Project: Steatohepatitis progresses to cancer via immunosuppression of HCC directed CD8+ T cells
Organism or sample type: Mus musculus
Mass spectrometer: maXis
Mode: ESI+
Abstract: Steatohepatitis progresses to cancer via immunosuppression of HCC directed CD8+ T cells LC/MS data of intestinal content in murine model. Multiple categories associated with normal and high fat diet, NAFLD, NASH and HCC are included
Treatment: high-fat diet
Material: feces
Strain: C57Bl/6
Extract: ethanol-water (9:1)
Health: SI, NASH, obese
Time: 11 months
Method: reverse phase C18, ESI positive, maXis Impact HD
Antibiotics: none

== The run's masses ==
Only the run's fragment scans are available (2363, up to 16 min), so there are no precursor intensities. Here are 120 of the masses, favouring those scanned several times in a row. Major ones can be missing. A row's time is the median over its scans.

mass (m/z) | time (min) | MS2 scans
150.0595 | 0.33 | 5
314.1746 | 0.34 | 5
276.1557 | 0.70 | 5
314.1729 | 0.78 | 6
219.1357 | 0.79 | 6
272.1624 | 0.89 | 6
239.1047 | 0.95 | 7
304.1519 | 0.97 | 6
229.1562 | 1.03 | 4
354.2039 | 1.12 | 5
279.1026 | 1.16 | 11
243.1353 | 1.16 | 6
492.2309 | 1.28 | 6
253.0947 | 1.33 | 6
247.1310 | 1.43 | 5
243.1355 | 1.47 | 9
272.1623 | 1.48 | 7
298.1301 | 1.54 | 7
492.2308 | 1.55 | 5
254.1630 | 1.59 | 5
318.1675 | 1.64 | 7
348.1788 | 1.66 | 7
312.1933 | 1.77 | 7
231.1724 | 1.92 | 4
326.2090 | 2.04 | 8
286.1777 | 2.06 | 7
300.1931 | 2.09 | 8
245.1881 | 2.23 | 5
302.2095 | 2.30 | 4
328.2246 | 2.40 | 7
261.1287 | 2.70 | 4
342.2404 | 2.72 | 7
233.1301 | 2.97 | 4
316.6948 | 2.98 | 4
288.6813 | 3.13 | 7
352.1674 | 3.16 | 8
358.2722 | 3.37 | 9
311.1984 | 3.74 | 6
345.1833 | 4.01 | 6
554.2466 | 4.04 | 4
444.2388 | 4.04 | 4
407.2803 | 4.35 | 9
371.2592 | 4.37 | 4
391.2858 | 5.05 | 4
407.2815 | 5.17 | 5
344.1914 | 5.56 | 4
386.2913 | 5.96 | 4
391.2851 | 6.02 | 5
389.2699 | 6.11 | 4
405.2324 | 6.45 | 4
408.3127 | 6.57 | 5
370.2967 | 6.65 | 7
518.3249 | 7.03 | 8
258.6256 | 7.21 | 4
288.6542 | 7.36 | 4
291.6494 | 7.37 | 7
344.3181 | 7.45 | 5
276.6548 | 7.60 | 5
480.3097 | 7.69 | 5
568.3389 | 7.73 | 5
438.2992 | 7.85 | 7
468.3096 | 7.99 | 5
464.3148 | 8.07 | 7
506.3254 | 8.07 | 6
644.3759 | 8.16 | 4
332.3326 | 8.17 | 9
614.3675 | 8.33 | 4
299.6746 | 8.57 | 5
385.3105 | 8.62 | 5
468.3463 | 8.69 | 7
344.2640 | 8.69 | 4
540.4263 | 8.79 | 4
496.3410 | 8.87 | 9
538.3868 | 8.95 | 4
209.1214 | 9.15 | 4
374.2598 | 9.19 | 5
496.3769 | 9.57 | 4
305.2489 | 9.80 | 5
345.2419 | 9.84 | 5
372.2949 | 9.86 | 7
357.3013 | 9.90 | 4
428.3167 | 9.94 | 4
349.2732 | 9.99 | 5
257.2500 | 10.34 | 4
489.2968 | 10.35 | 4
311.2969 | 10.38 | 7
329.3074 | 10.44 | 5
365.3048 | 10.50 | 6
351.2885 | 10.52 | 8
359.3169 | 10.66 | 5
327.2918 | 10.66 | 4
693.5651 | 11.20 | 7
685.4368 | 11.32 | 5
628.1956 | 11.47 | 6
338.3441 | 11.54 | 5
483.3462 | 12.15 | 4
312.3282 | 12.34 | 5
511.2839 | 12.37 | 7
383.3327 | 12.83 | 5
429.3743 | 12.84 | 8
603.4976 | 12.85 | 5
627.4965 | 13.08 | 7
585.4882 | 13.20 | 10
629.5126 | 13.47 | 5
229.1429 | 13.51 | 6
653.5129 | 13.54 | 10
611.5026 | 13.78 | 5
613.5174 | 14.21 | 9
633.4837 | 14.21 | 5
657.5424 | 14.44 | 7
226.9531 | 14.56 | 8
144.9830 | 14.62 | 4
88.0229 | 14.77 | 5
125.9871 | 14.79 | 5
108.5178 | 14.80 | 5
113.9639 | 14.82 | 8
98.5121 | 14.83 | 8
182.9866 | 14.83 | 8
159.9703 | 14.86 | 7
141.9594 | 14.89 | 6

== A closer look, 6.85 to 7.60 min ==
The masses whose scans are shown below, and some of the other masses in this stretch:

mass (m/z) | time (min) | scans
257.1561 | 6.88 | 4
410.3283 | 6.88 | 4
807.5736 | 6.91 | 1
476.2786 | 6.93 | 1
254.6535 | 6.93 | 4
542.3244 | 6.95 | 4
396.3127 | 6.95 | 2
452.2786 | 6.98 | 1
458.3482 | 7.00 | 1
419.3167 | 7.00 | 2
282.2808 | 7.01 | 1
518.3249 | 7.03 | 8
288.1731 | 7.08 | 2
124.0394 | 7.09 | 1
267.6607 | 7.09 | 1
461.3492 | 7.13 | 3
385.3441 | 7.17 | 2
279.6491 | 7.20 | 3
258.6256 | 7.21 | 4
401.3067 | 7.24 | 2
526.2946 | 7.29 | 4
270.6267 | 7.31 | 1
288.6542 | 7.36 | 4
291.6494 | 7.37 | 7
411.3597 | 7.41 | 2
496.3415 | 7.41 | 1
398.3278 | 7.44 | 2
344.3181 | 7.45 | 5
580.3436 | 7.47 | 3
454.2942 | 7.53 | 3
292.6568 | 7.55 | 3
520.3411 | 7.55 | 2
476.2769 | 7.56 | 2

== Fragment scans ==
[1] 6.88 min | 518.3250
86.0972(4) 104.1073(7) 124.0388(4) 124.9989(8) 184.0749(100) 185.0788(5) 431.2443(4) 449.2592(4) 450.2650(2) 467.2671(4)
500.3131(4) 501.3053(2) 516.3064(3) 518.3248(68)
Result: [M+H]+ of LPC 18:3, C26H48NO7P (rule-based lipid annotation).
Assigned peaks: 518.3248 = C26H49NO7P+ precursor | 124.9989 = C2H6O4P+ | 124.0388 = C6H6NO2+ | 104.1073 = C5H14NO+ | 86.0972 = C5H12N+

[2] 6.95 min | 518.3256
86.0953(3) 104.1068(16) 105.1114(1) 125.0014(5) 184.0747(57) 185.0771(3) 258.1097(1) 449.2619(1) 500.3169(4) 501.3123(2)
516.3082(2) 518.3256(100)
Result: Fragments are those of a lysophosphatidylcholine. Mass fits LPC 18:3, C26H48NO7P, as [M+H]+. Double-bond position and branching are not determined.
Assigned peaks: 518.3256 = C26H49NO7P+ precursor | 500.3169 = C26H47NO6P+ (loss of H2O) | 125.0014 = C2H6O4P+ | 104.1068 = C5H14NO+ | 86.0953 = C5H12N+

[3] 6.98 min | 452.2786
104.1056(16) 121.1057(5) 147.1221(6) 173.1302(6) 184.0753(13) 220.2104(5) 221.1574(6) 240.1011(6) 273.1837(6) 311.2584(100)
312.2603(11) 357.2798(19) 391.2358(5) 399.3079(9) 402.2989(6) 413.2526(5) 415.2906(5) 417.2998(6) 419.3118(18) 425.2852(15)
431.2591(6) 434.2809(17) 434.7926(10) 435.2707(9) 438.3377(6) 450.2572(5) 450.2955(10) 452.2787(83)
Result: Tentative composition C21H43NO7P+. Class: Glycerophospholipids.
Assigned peaks: 452.2787 = C21H43NO7P+ precursor | 311.2584 = C19H35O3+ | 273.1837 = C18H25O2+ | 104.1056 = C5H14NO+

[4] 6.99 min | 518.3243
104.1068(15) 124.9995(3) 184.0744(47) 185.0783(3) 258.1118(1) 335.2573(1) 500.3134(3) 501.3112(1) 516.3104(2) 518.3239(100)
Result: Fragments are those of a lysophosphatidylcholine. Mass fits LPC 18:3, C26H48NO7P, as [M+H]+.
Assigned peaks: 518.3239 = C26H49NO7P+ precursor | 500.3134 = C26H47NO6P+ (loss of H2O) | 124.9995 = C2H6O4P+ | 104.1068 = C5H14NO+

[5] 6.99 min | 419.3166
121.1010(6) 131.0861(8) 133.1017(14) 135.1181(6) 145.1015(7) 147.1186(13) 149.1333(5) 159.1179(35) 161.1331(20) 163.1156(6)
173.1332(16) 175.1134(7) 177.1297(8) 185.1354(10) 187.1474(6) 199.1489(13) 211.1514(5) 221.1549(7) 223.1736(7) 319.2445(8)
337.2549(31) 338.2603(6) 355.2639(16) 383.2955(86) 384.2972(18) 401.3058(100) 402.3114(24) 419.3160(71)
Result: Level 3: related to the [M+H]+ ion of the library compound, COC(=O)CCC(C)C1CCC2C3CC(=O)C4CC(O)CCC4(C)C3CCC12C, with +CH2 (+14.0157 Da). Ion C26H43O4+, neutral C26H42O4. Reads as one more CH2 (methylated form or homolog). The formula is firmer than the structure.
Assigned peaks: 419.3160 = C26H43O4+ precursor | 401.3058 = C26H41O3+ (loss of H2O) | 383.2955 = C26H39O2+ (loss of 2 H2O) | 355.2639 = C24H35O2+ | 337.2549 = C24H33O+ | 319.2445 = C24H31+ | 221.1549 = C14H21O2+ | 199.1489 = C15H19+ | 187.1474 = C14H19+ | 177.1297 = C12H17O+ | 175.1134 = C12H15O+ | 173.1332 = C13H17+ | 161.1331 = C12H17+ | 159.1179 = C12H15+ | 149.1333 = C11H17+ | 147.1186 = C11H15+ | 145.1015 = C11H13+ | 135.1181 = C10H15+ | 133.1017 = C10H13+ | 131.0861 = C10H11+ | 121.1010 = C9H13+

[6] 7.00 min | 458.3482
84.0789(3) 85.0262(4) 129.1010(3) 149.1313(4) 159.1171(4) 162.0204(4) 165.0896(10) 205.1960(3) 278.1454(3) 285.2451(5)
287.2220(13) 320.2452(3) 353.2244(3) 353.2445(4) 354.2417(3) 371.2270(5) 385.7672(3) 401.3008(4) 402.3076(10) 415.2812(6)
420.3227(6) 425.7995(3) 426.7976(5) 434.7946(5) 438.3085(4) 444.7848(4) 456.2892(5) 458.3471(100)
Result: Tentative composition C25H48NO6+. This scan alone may not settle the call.

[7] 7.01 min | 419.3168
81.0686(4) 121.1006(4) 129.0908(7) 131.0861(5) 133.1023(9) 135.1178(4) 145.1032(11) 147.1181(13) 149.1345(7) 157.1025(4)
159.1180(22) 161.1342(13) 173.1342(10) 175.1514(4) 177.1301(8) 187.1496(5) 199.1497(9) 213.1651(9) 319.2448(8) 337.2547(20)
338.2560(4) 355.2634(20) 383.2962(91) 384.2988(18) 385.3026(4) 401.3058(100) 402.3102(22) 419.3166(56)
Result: Level 3: related to the [M+H]+ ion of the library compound, COC(=O)CCC(C)C1CCC2C3CC(=O)C4CC(O)CCC4(C)C3CCC12C, with +CH2 (+14.0157 Da). Likely C26H42O4, observed as [M+H]+. Most simply one more CH2 (methylated form or homolog), position undetermined. The link is tentative.
Assigned peaks: 419.3166 = C26H43O4+ precursor | 401.3058 = C26H41O3+ (loss of H2O) | 383.2962 = C26H39O2+ (loss of 2 H2O) | 355.2634 = C24H35O2+ | 337.2547 = C24H33O+ | 319.2448 = C24H31+ | 213.1651 = C16H21+ | 199.1497 = C15H19+ | 187.1496 = C14H19+ | 173.1342 = C13H17+ | 161.1342 = C12H17+ | 159.1180 = C12H15+ | 157.1025 = C12H13+ | 149.1345 = C11H17+ | 147.1181 = C11H15+ | 145.1032 = C11H13+ | 135.1178 = C10H15+ | 133.1023 = C10H13+ | 131.0861 = C10H11+ | 129.0908 = C7H13O2+ | 121.1006 = C9H13+ | 81.0686 = C6H9+

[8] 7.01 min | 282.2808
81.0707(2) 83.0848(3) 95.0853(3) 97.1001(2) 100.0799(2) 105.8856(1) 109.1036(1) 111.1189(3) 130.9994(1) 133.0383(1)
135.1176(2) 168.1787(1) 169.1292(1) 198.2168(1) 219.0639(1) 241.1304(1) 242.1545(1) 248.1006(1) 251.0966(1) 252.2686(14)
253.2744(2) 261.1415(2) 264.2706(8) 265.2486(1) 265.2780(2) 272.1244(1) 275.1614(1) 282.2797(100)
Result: Composition C18H36NO+; not identified further.
Assigned peaks: 282.2797 = C18H36NO+ precursor | 264.2706 = C18H34N+ (loss of H2O) | 252.2686 = C17H34N+ (loss of CH2O) | 135.1176 = C10H15+ | 111.1189 = C8H15+ | 97.1001 = C7H13+ | 95.0853 = C7H11+ | 83.0848 = C6H11+ | 81.0707 = C6H9+

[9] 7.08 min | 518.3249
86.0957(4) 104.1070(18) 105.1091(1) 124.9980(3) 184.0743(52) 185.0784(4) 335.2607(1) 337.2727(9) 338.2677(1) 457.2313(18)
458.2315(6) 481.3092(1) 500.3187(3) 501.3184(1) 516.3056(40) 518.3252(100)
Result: lysophosphatidylcholine; LPC 18:3; C26H48NO7P; [M+H]+.
Assigned peaks: 518.3252 = C26H49NO7P+ precursor | 500.3187 = C26H47NO6P+ (loss of H2O) | 337.2727 = C21H37O3+ | 104.1070 = C5H14NO+ | 86.0957 = C5H12N+

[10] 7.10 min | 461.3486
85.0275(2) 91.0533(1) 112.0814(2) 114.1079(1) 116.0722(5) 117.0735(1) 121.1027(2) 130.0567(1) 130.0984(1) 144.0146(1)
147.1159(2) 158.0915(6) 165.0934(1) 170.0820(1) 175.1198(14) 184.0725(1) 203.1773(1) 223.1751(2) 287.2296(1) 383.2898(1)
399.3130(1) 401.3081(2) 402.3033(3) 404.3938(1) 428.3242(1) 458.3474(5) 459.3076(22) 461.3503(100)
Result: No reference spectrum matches. No confident formula. Fragments with one fitting formula: 121.1027 C9H13+, 116.0722 C5H10NO2+.

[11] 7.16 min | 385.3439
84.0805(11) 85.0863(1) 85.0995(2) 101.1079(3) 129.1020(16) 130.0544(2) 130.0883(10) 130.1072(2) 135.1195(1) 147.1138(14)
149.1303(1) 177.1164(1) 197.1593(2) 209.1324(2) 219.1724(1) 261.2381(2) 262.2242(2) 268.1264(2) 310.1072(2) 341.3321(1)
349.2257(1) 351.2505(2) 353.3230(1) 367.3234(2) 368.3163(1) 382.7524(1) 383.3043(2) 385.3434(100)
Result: [M+H]+ of C22H44N2O3; a weak lead is Lys-C16:0, CCCCCCCCCCCCCCCC(=O)NC(CCCCN)C(=O)O or something close to it.
Assigned peaks: 385.3434 = C22H45N2O3+ precursor | 368.3163 = C22H42NO3+ (loss of NH3) | 219.1724 = C10H23N2O3+ | 149.1303 = C6H17N2O2+ | 147.1138 = C6H15N2O2+ | 130.0883 = C6H12NO2+ | 129.1020 = C6H13N2O+ | 101.1079 = C5H13N2+ | 84.0805 = C5H10N+

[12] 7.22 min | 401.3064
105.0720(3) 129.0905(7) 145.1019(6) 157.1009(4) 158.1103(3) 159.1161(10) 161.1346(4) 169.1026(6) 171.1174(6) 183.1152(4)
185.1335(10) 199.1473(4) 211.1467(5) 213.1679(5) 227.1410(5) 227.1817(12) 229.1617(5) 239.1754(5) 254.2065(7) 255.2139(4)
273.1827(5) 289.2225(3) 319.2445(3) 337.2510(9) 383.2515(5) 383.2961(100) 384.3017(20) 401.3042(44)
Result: [M+H-2H2O]+ of C26H44O5, probably CCOC(=O)CCC(C)C1CCC2C3C(O)CC4CC(O)CCC4(C)C3CC(O)C12C.
Possible structures for C26H44O5 [M+H-2H2O]+ (probability): CCOC(=O)CCC(C)C1CCC2C3C(O)CC4CC(O)CCC4(C)C3CC(O)C12C (0.79) | none of these (0.21)
Assigned peaks: 401.3042 = C26H41O3+ precursor | 383.2961 = C26H39O2+ (loss of H2O) | 337.2510 = C24H33O+ | 273.1827 = C18H25O2+ | 255.2139 = C19H27+ | 229.1617 = C16H21O+ | 227.1817 = C17H23+ | 211.1467 = C16H19+ | 199.1473 = C15H19+ | 185.1335 = C14H17+ | 171.1174 = C13H15+ | 169.1026 = C13H13+ | 159.1161 = C12H15+ | 145.1019 = C11H13+ | 129.0905 = C7H13O2+ from *C(C)CCC(=O)OCC

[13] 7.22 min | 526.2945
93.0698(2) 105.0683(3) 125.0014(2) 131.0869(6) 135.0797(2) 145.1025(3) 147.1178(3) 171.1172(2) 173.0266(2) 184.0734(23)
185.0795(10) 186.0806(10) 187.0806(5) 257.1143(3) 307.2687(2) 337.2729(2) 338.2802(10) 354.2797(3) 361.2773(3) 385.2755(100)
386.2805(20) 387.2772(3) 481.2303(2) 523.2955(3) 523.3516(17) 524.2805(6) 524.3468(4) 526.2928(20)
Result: Composition C27H45NO7P+; not identified further.
Assigned peaks: 526.2928 = C27H45NO7P+ precursor | 385.2755 = C25H37O3+ | 184.0734 = C5H15NO4P+ | 131.0869 = C10H11+

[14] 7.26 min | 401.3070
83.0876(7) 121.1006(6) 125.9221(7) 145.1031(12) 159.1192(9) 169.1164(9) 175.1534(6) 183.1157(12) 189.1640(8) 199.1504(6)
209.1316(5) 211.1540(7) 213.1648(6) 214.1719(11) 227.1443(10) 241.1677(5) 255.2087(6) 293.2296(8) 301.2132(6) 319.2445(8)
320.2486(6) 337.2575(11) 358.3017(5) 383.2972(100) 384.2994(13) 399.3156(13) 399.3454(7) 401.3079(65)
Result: Composition C26H41O3+; not identified further.
Assigned peaks: 401.3079 = C26H41O3+ precursor | 383.2972 = C26H39O2+ (loss of H2O) | 337.2575 = C24H33O+ | 319.2445 = C24H31+ | 255.2087 = C19H27+ | 227.1443 = C16H19O+ | 213.1648 = C16H21+ | 209.1316 = C16H17+ | 199.1504 = C15H19+ | 189.1640 = C14H21+ | 183.1157 = C14H15+ | 159.1192 = C12H15+ | 145.1031 = C11H13+ | 121.1006 = C9H13+ | 83.0876 = C6H11+

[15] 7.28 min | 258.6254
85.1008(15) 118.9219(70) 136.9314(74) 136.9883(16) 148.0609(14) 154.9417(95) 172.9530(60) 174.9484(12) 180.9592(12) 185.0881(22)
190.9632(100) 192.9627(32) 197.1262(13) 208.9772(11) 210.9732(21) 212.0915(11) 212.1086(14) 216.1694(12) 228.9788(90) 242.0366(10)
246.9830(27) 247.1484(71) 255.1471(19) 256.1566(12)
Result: Likely inorganic or metal-containing ion.

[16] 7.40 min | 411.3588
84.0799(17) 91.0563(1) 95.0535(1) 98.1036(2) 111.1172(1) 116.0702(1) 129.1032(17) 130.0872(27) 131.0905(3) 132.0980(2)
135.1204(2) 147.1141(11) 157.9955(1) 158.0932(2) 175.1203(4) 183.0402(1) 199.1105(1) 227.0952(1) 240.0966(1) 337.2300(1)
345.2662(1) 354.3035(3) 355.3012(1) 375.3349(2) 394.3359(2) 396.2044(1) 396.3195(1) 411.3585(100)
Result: [M+H]+ of C24H46N2O3. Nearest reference: FA 18:1 amide of lysine; the fit is partial.
Assigned peaks: 411.3585 = C24H47N2O3+ precursor | 394.3359 = C24H44NO3+ (loss of NH3) | 375.3349 = C24H43N2O+ (loss of 2 H2O) | 147.1141 = C6H15N2O2+ | 130.0872 = C6H12NO2+ | 129.1032 = C6H13N2O+ | 84.0799 = C5H10N+

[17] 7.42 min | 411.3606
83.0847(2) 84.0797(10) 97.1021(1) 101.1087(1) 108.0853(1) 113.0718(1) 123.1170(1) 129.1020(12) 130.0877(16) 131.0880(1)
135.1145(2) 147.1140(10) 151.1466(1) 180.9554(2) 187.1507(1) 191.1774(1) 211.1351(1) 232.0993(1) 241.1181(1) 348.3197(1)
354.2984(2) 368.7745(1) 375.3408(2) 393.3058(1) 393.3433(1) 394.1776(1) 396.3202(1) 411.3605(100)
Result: [M+H]+ of C24H46N2O3. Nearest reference: FA 18:1 amide of lysine; the fit is partial.
Assigned peaks: 411.3605 = C24H47N2O3+ precursor | 375.3408 = C24H43N2O+ (loss of 2 H2O) | 147.1140 = C6H15N2O2+ | 135.1145 = C5H15N2O2+ | 130.0877 = C6H12NO2+ | 129.1020 = C6H13N2O+ | 101.1087 = C5H13N2+ | 97.1021 = C7H13+ | 84.0797 = C5H10N+ | 83.0847 = C6H11+

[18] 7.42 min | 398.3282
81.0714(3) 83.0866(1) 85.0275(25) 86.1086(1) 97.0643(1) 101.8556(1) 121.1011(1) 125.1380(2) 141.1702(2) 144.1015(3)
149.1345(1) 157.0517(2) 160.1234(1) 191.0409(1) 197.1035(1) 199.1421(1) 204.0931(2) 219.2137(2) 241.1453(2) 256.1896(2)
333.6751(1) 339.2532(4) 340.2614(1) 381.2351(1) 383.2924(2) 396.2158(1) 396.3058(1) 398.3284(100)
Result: [M+H]+ of CAR 16:1, C23H43NO4 (rule-based lipid annotation). Double-bond position and branching are not determined.
Assigned peaks: 398.3284 = C23H44NO4+ precursor | 339.2532 = C20H35O4+ (loss of C3H9N) | 256.1896 = C14H26NO3+ | 241.1453 = C13H21O4+ | 219.2137 = C16H27+ | 157.0517 = C7H9O4+ | 149.1345 = C11H17+ | 144.1015 = C7H14NO2+ | 121.1011 = C9H13+ | 97.0643 = C6H9O+ | 85.0275 = C4H5O2+ | 83.0866 = C6H11+ | 81.0714 = C6H9+

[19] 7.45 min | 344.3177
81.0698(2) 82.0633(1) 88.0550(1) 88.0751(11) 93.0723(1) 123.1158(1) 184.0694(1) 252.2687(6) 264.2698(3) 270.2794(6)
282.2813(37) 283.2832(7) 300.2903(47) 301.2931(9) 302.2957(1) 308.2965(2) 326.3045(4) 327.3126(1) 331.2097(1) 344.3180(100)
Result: Likely formula C20H41NO3 ([M+H]+, ion C20H42NO3+).
Possible structures for C20H41NO3 [M+H]+ (probability): 4-(hydroxymethyl)-2-methyl-6-tetradecyl-1,3-oxazinan-5-ol, CCCCCCCCCCCCCCC1OC(C)NC(CO)C1O (0.10) | none of these (0.90)
Assigned peaks: 344.3180 = C20H42NO3+ precursor | 326.3045 = C20H40NO2+ (loss of H2O) | 308.2965 = C20H38NO+ (loss of 2 H2O) | 300.2903 = C18H38NO2+ (loss of C2H4O) | 282.2813 = C18H36NO+ (loss of C2H6O2) | 270.2794 = C17H36NO+ (loss of C3H6O2) | 264.2698 = C18H34N+ | 252.2687 = C17H34N+ (loss of C3H8O3) | 88.0751 = C4H10NO+

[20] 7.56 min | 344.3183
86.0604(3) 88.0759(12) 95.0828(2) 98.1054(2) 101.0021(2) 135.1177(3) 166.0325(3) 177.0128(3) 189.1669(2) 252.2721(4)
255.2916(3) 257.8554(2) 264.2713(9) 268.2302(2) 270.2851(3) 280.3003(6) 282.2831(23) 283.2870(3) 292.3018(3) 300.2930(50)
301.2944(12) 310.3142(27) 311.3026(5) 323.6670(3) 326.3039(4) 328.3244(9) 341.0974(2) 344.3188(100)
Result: Composition C20H42NO3+; not identified further.
Assigned peaks: 344.3188 = C20H42NO3+ precursor | 326.3039 = C20H40NO2+ (loss of H2O) | 300.2930 = C18H38NO2+ (loss of C2H4O) | 282.2831 = C18H36NO+ (loss of C2H6O2) | 280.3003 = C19H38N+ (loss of CH2O2 + H2O) | 264.2713 = C18H34N+ | 252.2721 = C17H34N+ (loss of C3H8O3) | 135.1177 = C10H15+ | 88.0759 = C4H10NO+ | 86.0604 = C4H8NO+

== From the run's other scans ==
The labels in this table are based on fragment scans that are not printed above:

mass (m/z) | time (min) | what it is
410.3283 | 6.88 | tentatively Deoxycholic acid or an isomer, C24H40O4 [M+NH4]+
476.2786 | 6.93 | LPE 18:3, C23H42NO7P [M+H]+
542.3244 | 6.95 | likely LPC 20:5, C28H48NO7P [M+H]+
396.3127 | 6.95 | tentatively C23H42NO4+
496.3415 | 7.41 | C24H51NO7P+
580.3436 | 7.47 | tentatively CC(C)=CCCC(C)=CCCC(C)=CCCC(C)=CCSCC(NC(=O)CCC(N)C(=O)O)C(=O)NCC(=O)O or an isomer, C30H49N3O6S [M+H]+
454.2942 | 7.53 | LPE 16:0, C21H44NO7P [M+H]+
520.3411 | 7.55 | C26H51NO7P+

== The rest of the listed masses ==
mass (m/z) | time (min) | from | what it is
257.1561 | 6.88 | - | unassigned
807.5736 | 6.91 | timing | probably [2M+Na]+ of the molecule that gives 410.3283 (tentatively Deoxycholic acid or an isomer)
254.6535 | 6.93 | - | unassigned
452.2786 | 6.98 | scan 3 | tentatively C21H43NO7P+
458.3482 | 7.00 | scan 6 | tentatively C25H48NO6+
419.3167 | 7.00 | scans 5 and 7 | probably C26H42O4 [M+H]+
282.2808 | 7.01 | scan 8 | C18H36NO+
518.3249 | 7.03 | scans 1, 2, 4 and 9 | LPC 18:3, C26H48NO7P [M+H]+
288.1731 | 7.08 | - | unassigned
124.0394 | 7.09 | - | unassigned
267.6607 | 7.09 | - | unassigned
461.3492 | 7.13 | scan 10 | unassigned
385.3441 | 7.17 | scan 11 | tentatively Lys-C16:0 or an isomer, C22H44N2O3 [M+H]+
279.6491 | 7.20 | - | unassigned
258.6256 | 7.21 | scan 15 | probably an inorganic or metal-containing ion
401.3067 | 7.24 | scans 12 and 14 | likely CCOC(=O)CCC(C)C1CCC2C3C(O)CC4CC(O)CCC4(C)C3CC(O)C12C, C26H44O5 [M+H-2H2O]+
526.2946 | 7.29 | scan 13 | C27H45NO7P+
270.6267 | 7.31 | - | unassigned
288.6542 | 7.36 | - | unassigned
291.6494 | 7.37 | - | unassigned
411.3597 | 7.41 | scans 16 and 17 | tentatively FA 18:1 amide of lysine or an isomer, C24H46N2O3 [M+H]+
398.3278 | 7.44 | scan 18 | CAR 16:1, C23H43NO4 [M+H]+
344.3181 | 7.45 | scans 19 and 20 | probably C20H41NO3 [M+H]+
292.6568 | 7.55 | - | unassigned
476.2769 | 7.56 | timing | probably [M+Na]+ of the molecule that gives 454.2942 (LPE 16:0)

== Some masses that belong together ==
- At 6.88 min, 2 masses probably come from one molecule, tentatively Deoxycholic acid or an isomer (C24H40O4): 410.3283 [M+NH4]+ and 807.5736 [2M+Na]+.
- At 7.53 min, 2 masses probably come from one molecule, LPE 16:0 (C21H44NO7P): 454.2942 [M+H]+ and 476.2769 [M+Na]+.